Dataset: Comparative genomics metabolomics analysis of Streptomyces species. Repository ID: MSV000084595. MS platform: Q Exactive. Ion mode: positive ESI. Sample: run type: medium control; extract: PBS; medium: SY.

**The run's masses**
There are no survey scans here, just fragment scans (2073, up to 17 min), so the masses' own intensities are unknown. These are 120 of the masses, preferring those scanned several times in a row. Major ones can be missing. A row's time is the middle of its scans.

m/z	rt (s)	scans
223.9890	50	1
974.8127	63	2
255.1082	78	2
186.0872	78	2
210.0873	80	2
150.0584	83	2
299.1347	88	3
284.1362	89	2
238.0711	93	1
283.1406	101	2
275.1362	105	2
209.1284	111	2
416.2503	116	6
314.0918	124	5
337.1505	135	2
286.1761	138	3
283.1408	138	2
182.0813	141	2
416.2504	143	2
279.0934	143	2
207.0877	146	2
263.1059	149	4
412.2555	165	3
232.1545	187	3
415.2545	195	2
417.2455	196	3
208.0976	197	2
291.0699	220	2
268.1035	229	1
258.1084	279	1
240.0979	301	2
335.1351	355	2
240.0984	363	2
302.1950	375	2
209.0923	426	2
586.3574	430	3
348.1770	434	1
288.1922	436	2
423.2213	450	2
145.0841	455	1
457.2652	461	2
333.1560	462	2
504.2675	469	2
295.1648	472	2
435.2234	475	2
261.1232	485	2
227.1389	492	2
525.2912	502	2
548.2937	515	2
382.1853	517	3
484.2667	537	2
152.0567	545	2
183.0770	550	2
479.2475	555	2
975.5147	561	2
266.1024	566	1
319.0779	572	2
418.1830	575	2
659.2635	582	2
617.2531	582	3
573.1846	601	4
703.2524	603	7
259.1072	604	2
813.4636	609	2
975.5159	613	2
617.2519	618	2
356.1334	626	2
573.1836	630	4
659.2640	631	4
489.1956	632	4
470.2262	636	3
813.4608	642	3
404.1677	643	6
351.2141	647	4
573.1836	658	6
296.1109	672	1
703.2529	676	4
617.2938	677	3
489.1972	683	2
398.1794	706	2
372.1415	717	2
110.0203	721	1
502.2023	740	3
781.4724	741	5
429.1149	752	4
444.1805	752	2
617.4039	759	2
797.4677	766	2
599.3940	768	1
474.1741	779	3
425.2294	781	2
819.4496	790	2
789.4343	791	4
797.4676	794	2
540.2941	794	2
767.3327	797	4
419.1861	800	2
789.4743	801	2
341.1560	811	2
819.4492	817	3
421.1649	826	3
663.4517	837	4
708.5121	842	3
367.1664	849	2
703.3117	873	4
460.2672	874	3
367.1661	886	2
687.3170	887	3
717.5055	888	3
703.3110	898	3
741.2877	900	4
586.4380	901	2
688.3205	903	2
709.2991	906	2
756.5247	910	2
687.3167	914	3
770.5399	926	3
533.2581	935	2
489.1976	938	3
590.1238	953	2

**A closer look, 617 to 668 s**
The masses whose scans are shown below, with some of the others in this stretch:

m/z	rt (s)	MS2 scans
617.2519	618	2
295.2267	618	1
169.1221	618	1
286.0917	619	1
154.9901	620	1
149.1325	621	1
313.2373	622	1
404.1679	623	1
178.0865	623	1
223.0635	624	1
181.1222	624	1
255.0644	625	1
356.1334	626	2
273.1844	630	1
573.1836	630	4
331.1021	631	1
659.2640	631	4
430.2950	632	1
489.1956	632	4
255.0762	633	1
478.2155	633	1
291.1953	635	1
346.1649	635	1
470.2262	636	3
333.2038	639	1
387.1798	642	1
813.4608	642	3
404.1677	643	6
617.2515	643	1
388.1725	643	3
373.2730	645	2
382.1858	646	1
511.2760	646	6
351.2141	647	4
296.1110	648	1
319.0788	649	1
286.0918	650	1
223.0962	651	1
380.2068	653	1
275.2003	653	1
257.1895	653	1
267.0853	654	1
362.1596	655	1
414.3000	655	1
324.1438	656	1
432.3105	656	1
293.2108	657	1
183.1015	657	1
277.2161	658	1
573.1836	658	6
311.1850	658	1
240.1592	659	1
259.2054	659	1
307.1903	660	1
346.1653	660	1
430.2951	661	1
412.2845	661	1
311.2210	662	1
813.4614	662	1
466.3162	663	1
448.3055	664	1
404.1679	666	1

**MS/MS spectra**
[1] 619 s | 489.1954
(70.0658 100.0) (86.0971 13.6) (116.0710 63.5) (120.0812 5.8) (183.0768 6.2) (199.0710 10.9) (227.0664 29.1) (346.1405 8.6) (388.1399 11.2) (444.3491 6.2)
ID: Ion C23H29N4O8+, likely [M+H]+ of C23H28N4O8; structure open. (p = 0.83).
Ranked candidates for C23H28N4O8 [M+H]+:
- O=C(O)CC(NC(=O)C1CCC(=O)N1)C(=O)NC(Cc1ccccc1)C(=O)N1CCCC1C(=O)O (in silico), p=0.13
- not listed, p=0.87

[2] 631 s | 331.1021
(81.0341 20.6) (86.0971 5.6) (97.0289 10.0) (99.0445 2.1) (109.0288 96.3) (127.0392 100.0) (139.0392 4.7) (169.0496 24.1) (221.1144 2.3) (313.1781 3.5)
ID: Composition C14H19O9+; not identified further. (p = 1.00). Likely class: Carboxylic acids and derivatives.
Ranked candidates for C14H20O10 [M+H-H2O]+:
- CC(=O)OCC1OC(O)C(OC(C)=O)C(OC(C)=O)C1OC(C)=O, p=0.18
- not listed, p=0.82

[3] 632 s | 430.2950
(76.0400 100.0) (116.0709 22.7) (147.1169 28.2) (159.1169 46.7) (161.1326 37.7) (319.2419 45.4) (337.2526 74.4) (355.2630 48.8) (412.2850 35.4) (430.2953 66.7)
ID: Composition C26H40NO4+; not identified further. (p = 1.00) Likely class: Steroids and steroid derivatives.

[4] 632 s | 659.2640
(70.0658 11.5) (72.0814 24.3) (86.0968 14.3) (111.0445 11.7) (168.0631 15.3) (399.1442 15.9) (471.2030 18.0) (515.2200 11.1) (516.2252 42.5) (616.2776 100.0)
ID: Low-mass fragments fit 111.0445 C6H7O2+, 86.0968 C5H12N+, 72.0814 C4H10N+, 70.0658 C4H8N+.

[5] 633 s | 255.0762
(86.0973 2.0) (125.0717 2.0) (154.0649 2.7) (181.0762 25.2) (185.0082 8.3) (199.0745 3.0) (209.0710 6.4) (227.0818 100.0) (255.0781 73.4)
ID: Composition C14H11N2O3+; not identified further. (p = 1.00)

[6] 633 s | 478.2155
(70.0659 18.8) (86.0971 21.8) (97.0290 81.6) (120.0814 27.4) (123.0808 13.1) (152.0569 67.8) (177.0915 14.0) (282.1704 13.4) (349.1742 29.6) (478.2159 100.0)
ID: Precursor loses C5H7NO3 to 349.1742. Low-mass fragments fit 123.0808 C8H11O+, 120.0814 C8H10N+, 97.0290 C5H5O2+, 86.0971 C5H12N+, 70.0659 C4H8N+. Commonly read as 120.0814 (phenylalanine immonium), 70.0659 (proline immonium), though other structures fit.

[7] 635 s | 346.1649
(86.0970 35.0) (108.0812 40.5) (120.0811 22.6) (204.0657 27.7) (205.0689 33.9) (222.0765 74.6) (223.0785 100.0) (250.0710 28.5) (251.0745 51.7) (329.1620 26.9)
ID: Best ion formula, uncertain: C19H24NO5+. This ion alone may not settle the call. (p = 0.88)

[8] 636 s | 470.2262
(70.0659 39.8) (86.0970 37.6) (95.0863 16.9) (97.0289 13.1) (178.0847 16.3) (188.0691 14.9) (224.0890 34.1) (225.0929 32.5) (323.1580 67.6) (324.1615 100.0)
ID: Low-mass fragments fit 97.0289 C5H5O2+, 95.0863 C7H11+, 86.0970 C5H12N+. Commonly read as 86.0970 (leucine or isoleucine immonium), though other structures fit.

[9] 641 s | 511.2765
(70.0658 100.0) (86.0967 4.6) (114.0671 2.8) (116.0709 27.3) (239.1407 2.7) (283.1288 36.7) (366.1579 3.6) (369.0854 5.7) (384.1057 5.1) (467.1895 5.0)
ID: Low-mass fragments fit 116.0709 C5H10NO2+, 70.0658 C4H8N+. Commonly read as 70.0658 (proline immonium), though other structures fit.

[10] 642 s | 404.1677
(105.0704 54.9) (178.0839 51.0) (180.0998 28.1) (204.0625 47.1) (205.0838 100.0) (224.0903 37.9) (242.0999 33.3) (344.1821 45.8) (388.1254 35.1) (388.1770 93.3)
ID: Best ion formula, uncertain: C19H27NNaO7+. This ion alone may not settle the call. (p = 0.74)

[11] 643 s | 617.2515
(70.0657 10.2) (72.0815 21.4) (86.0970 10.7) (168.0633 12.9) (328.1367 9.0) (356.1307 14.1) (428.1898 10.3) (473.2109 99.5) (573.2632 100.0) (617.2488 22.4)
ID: Precursor loses CO2 to 573.2632. Low-mass fragments fit 86.0970 C5H12N+, 72.0815 C4H10N+, 70.0657 C4H8N+.

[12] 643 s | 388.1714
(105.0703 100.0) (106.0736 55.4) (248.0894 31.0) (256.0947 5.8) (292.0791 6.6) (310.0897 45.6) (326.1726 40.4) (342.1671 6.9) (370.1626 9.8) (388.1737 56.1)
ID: Ion C19H27NNaO6+, likely [M+Na]+ of C19H27NO6; structure open. This scan alone may not settle the call. (p = 0.79).
Ranked candidates for C19H27NO6 [M+Na]+:
- Harzianic acid, CCCC=CC=CC(O)=C1C(=O)C(CC(O)(C(=O)O)C(C)C)N(C)C1=O, p=0.32
- not listed, p=0.68

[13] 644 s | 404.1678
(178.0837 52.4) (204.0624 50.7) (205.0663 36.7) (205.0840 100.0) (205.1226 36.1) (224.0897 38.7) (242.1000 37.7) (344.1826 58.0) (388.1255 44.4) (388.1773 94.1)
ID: Unassigned.

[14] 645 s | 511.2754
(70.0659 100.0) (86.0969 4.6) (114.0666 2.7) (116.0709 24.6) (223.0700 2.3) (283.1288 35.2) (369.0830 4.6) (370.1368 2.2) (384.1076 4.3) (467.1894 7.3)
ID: Low-mass fragments fit 116.0709 C5H10NO2+, 70.0659 C4H8N+. Commonly read as 70.0659 (proline immonium), though other structures fit.

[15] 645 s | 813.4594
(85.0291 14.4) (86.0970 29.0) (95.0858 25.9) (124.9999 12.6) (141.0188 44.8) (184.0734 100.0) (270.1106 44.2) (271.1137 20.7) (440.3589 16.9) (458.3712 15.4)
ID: Low-mass fragments fit 141.0188 C6H5O4+, 95.0858 C7H11+, 86.0970 C5H12N+, 85.0291 C4H5O2+.

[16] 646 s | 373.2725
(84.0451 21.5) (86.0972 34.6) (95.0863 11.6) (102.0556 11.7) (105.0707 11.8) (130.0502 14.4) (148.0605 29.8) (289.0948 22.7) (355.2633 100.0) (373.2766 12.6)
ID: Precursor loses H2O to 355.2633. Low-mass fragments fit 130.0502 C5H8NO3+, 105.0707 C8H9+, 102.0556 C4H8NO2+, 86.0972 C5H12N+, 84.0451 C4H6NO+. Commonly read as 86.0972 (leucine or isoleucine immonium), 84.0451 (glutamate or glutamine fragment), though other structures fit.

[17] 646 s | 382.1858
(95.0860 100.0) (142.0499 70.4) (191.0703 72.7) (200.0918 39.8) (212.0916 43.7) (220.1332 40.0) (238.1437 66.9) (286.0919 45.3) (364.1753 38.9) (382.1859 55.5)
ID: Composition C19H28NO7+; not identified further. (p = 0.99)

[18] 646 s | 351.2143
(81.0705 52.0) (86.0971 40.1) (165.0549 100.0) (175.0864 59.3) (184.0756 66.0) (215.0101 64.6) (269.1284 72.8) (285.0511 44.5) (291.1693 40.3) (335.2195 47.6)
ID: Low-mass fragments fit 86.0971 C5H12N+, 81.0705 C6H9+.

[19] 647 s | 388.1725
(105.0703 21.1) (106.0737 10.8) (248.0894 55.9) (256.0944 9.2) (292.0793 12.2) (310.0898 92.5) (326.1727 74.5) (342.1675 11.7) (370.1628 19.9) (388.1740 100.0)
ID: Precursor loses H2O to 370.1628, CH2O2 to 342.1675. Ion C19H27NNaO6+, likely [M+Na]+ of C19H27NO6; structure open. (p = 0.96).
Ranked candidates for C19H27NO6 [M+Na]+:
- Harzianic acid, CCCC=CC=CC(O)=C1C(=O)C(CC(O)(C(=O)O)C(C)C)N(C)C1=O, p=0.44
- CCCC=CC=CC(O)=C1C(=O)NC(CC(O)(C(=O)O)C(C)CC)C1=O (in silico), p=0.03
- not listed, p=0.53

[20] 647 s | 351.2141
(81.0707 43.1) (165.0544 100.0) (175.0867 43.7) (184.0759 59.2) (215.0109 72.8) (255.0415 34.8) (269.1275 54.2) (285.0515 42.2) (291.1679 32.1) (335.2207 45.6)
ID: Not annotated.

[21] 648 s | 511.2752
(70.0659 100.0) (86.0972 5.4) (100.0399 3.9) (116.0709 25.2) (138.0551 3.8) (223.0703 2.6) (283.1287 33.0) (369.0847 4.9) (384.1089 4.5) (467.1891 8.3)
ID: Low-mass fragments fit 116.0709 C5H10NO2+, 70.0659 C4H8N+. Commonly read as 70.0659 (proline immonium), though other structures fit.

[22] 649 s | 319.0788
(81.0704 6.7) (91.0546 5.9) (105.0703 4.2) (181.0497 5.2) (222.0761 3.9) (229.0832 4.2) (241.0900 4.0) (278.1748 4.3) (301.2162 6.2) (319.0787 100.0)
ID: Low-mass fragments fit 105.0703 C8H9+, 91.0546 C7H7+, 81.0704 C6H9+. Commonly read as 91.0546 (benzyl or tropylium), though other structures fit.

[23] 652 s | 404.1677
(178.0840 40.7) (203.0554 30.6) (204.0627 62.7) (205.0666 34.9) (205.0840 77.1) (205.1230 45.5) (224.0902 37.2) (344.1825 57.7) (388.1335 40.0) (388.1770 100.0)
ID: Ion C19H27NNaO7+, likely [M+Na]+ of C19H27NO7; structure open. This ion alone may not settle the call. (p = 0.84)

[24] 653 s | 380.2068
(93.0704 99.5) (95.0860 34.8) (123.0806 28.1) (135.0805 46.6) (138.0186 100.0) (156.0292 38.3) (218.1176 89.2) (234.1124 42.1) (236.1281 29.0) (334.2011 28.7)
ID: Best formula C20H29NO6 as [M+H]+; not identified further.

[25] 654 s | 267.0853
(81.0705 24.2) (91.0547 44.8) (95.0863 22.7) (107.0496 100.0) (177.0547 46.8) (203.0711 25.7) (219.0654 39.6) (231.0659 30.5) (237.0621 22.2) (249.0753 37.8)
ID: Precursor loses H2O to 249.0753. Low-mass fragments fit 107.0496 C7H7O+, 95.0863 C7H11+, 91.0547 C7H7+, 81.0705 C6H9+. Commonly read as 91.0547 (benzyl or tropylium), though other structures fit. Tentative formulas, best first: C13H15O6+ 0.86; C12H12N4NaO2+ 0.08.

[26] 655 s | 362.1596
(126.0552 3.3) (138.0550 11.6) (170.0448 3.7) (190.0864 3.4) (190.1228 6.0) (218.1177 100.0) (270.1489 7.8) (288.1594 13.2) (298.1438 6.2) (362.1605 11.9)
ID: Composition C19H24NO6+; not identified further. (p = 0.99)

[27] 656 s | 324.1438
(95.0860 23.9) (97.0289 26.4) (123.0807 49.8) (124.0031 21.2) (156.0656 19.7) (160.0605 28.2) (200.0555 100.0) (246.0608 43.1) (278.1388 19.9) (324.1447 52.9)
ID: Ion C16H22NO6+, likely [M+H]+ of C16H21NO6; structure open. (p = 0.96).
Ranked candidates for C16H21NO6 [M+H]+:
- CCCC=CC=CC(O)=C1C(=O)NC(CC(C)(O)C(=O)O)C1=O (in silico), p=0.23
- not listed, p=0.77

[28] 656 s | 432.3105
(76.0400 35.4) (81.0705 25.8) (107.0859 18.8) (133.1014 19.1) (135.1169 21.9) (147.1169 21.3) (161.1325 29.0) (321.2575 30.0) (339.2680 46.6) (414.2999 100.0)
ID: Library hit: Glycoursodeoxycholic acid; C26H43NO5; [M+H-H2O]+; CC(CCC(=O)NCC(=O)O)C1CCC2C3C(O)CC4CC(O)CCC4(C)C3CCC12C. Class: Lipids and lipid-like molecules > Steroids and steroid derivatives.

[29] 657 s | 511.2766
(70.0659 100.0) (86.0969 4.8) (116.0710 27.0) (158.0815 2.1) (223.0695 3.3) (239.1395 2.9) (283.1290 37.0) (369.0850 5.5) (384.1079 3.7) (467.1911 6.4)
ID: Low-mass fragments fit 116.0710 C5H10NO2+, 70.0659 C4H8N+. Commonly read as 70.0659 (proline immonium), though other structures fit.

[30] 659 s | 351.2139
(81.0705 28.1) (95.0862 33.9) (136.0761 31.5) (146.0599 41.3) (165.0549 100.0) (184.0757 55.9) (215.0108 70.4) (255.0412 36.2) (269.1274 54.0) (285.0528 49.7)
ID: Low-mass fragments fit 136.0761 C8H10NO+, 95.0862 C7H11+, 81.0705 C6H9+. Commonly read as 136.0761 (tyrosine immonium), though other structures fit.

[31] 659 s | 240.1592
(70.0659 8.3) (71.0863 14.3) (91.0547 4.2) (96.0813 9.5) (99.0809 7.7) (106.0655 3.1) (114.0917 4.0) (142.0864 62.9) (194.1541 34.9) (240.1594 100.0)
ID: Ion C13H22NO3+, likely [M+H]+ of C13H21NO3; structure open. (p = 0.72)

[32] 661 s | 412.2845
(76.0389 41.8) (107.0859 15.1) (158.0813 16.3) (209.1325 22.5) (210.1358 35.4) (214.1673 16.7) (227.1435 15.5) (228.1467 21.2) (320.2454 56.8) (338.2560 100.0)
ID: Composition C26H38NO3+; not identified further. This ion alone may not settle the call. Much of the strong signal is not assigned to this ion.

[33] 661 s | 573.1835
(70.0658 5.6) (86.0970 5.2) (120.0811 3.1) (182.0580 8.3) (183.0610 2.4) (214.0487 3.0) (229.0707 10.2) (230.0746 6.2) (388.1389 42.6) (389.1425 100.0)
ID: Low-mass fragments fit 86.0970 C5H12N+, 70.0658 C4H8N+.

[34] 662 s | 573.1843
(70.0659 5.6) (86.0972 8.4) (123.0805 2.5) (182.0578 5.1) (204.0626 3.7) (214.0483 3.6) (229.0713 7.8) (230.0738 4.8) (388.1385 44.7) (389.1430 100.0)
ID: Low-mass fragments fit 86.0972 C5H12N+, 70.0659 C4H8N+. Tentative formulas, best first: C29H30N2NaO9+ 0.32.

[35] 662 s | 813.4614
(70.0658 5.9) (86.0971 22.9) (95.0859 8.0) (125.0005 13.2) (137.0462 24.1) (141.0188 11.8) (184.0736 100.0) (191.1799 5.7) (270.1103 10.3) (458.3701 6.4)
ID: Low-mass fragments fit 141.0188 C6H5O4+, 137.0462 C5H5N4O+, 95.0859 C7H11+, 86.0971 C5H12N+, 70.0658 C4H8N+.

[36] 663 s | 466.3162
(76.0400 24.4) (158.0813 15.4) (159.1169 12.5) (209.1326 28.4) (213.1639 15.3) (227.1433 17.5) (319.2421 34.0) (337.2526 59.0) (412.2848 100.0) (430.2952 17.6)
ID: glycocholic acid, C26H43NO6, [M+H]+, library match (level 2). SMILES CC(CCC(=O)NCC(=O)O)C1CCC2C3C(O)CC4CC(O)CCC4(C)C3CC(O)C12C

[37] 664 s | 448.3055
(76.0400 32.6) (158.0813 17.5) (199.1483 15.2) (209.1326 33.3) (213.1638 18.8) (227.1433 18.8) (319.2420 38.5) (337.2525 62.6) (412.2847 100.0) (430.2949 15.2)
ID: Comes out with scan 36, and the two masses fit one molecule, C26H43NO6, as [M+H]+ there and [M+H-H2O]+ here. [M+H-H2O]+, C26H43NO6, CC(CCC(=O)NCC(=O)O)C1CCC2C3C(O)CC4CC(O)CCC4(C)C3CC(O)C12C, glycocholic acid [level 2]. Belongs to Lipids and lipid-like molecules / Steroids and steroid derivatives.

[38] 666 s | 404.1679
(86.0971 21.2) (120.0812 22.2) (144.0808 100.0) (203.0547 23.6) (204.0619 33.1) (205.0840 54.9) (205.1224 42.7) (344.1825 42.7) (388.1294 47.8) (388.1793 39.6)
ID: Ion C19H27NNaO7+, likely [M+Na]+ of C19H27NO7; structure open. This ion alone may not settle the call. (p = 0.81)

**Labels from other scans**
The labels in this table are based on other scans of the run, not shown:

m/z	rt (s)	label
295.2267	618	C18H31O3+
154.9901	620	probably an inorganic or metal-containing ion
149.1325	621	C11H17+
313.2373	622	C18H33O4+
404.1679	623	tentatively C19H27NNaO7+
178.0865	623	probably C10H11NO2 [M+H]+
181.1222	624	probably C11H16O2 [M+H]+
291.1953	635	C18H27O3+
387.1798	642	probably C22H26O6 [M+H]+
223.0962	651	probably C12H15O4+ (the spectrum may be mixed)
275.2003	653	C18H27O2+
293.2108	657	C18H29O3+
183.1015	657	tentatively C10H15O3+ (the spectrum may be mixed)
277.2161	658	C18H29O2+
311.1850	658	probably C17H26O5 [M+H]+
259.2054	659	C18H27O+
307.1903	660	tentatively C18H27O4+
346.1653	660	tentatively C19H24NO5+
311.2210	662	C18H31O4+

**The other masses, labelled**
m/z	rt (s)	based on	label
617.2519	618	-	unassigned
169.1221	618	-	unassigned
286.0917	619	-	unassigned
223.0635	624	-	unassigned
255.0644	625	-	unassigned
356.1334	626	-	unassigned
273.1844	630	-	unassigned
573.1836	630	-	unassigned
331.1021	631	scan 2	C14H19O9+
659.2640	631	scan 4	unassigned
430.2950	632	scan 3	C26H40NO4+
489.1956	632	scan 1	probably C23H28N4O8 [M+H]+
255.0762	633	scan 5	C14H11N2O3+
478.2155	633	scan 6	unassigned
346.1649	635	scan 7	tentatively C19H24NO5+
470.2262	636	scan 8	unassigned
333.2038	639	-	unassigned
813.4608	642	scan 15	unassigned
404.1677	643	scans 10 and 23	probably C19H27NO7 [M+Na]+
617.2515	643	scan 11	unassigned
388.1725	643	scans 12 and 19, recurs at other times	probably C19H27NO6 [M+Na]+ (perhaps background, or a peak's tail)
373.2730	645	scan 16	unassigned
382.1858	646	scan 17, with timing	probably [M+H]+ of the molecule that gives 404.1677 (C19H27NO7)
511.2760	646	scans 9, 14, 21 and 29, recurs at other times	unassigned (perhaps background, or a peak's tail)
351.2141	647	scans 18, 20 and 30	unassigned
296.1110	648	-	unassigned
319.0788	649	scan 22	unassigned
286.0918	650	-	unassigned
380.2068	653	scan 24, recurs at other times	probably C20H29NO6 [M+H]+ (perhaps background, or a peak's tail)
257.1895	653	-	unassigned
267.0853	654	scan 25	unassigned
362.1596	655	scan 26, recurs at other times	C19H24NO6+ (perhaps background, or a peak's tail)
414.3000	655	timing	probably [M+H-2H2O]+ of the molecule that gives 432.3105 (putatively Glycoursodeoxycholic acid)
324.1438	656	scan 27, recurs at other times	probably C16H21NO6 [M+H]+ (perhaps background, or a peak's tail)
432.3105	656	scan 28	putatively Glycoursodeoxycholic acid, C26H43NO5 [M+H-H2O]+
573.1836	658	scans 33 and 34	unassigned
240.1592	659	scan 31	probably C13H21NO3 [M+H]+
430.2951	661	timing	probably [M+H-2H2O]+ of the molecule that gives 466.3162 (putatively glycocholic acid)
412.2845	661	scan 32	probably C26H38NO3+ (the spectrum may be mixed)
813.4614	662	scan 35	unassigned
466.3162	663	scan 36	putatively glycocholic acid, C26H43NO6 [M+H]+
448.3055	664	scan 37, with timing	probably [M+H-H2O]+ of the molecule that gives 466.3162 (putatively glycocholic acid)
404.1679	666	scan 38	probably C19H27NO7 [M+Na]+

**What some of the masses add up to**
- At 643 s, 2 masses probably come from one molecule, C19H27NO7: 404.1677 [M+Na]+ and 382.1858 [M+H]+.
- At 656 s, 2 masses probably come from one molecule, putatively Glycoursodeoxycholic acid (C26H43NO5): 432.3105 [M+H-H2O]+ and 414.3000 [M+H-2H2O]+.
- At 663 s, 3 masses probably come from one molecule, putatively glycocholic acid (C26H43NO6): 466.3162 [M+H]+, 448.3055 [M+H-H2O]+ and 430.2951 [M+H-2H2O]+.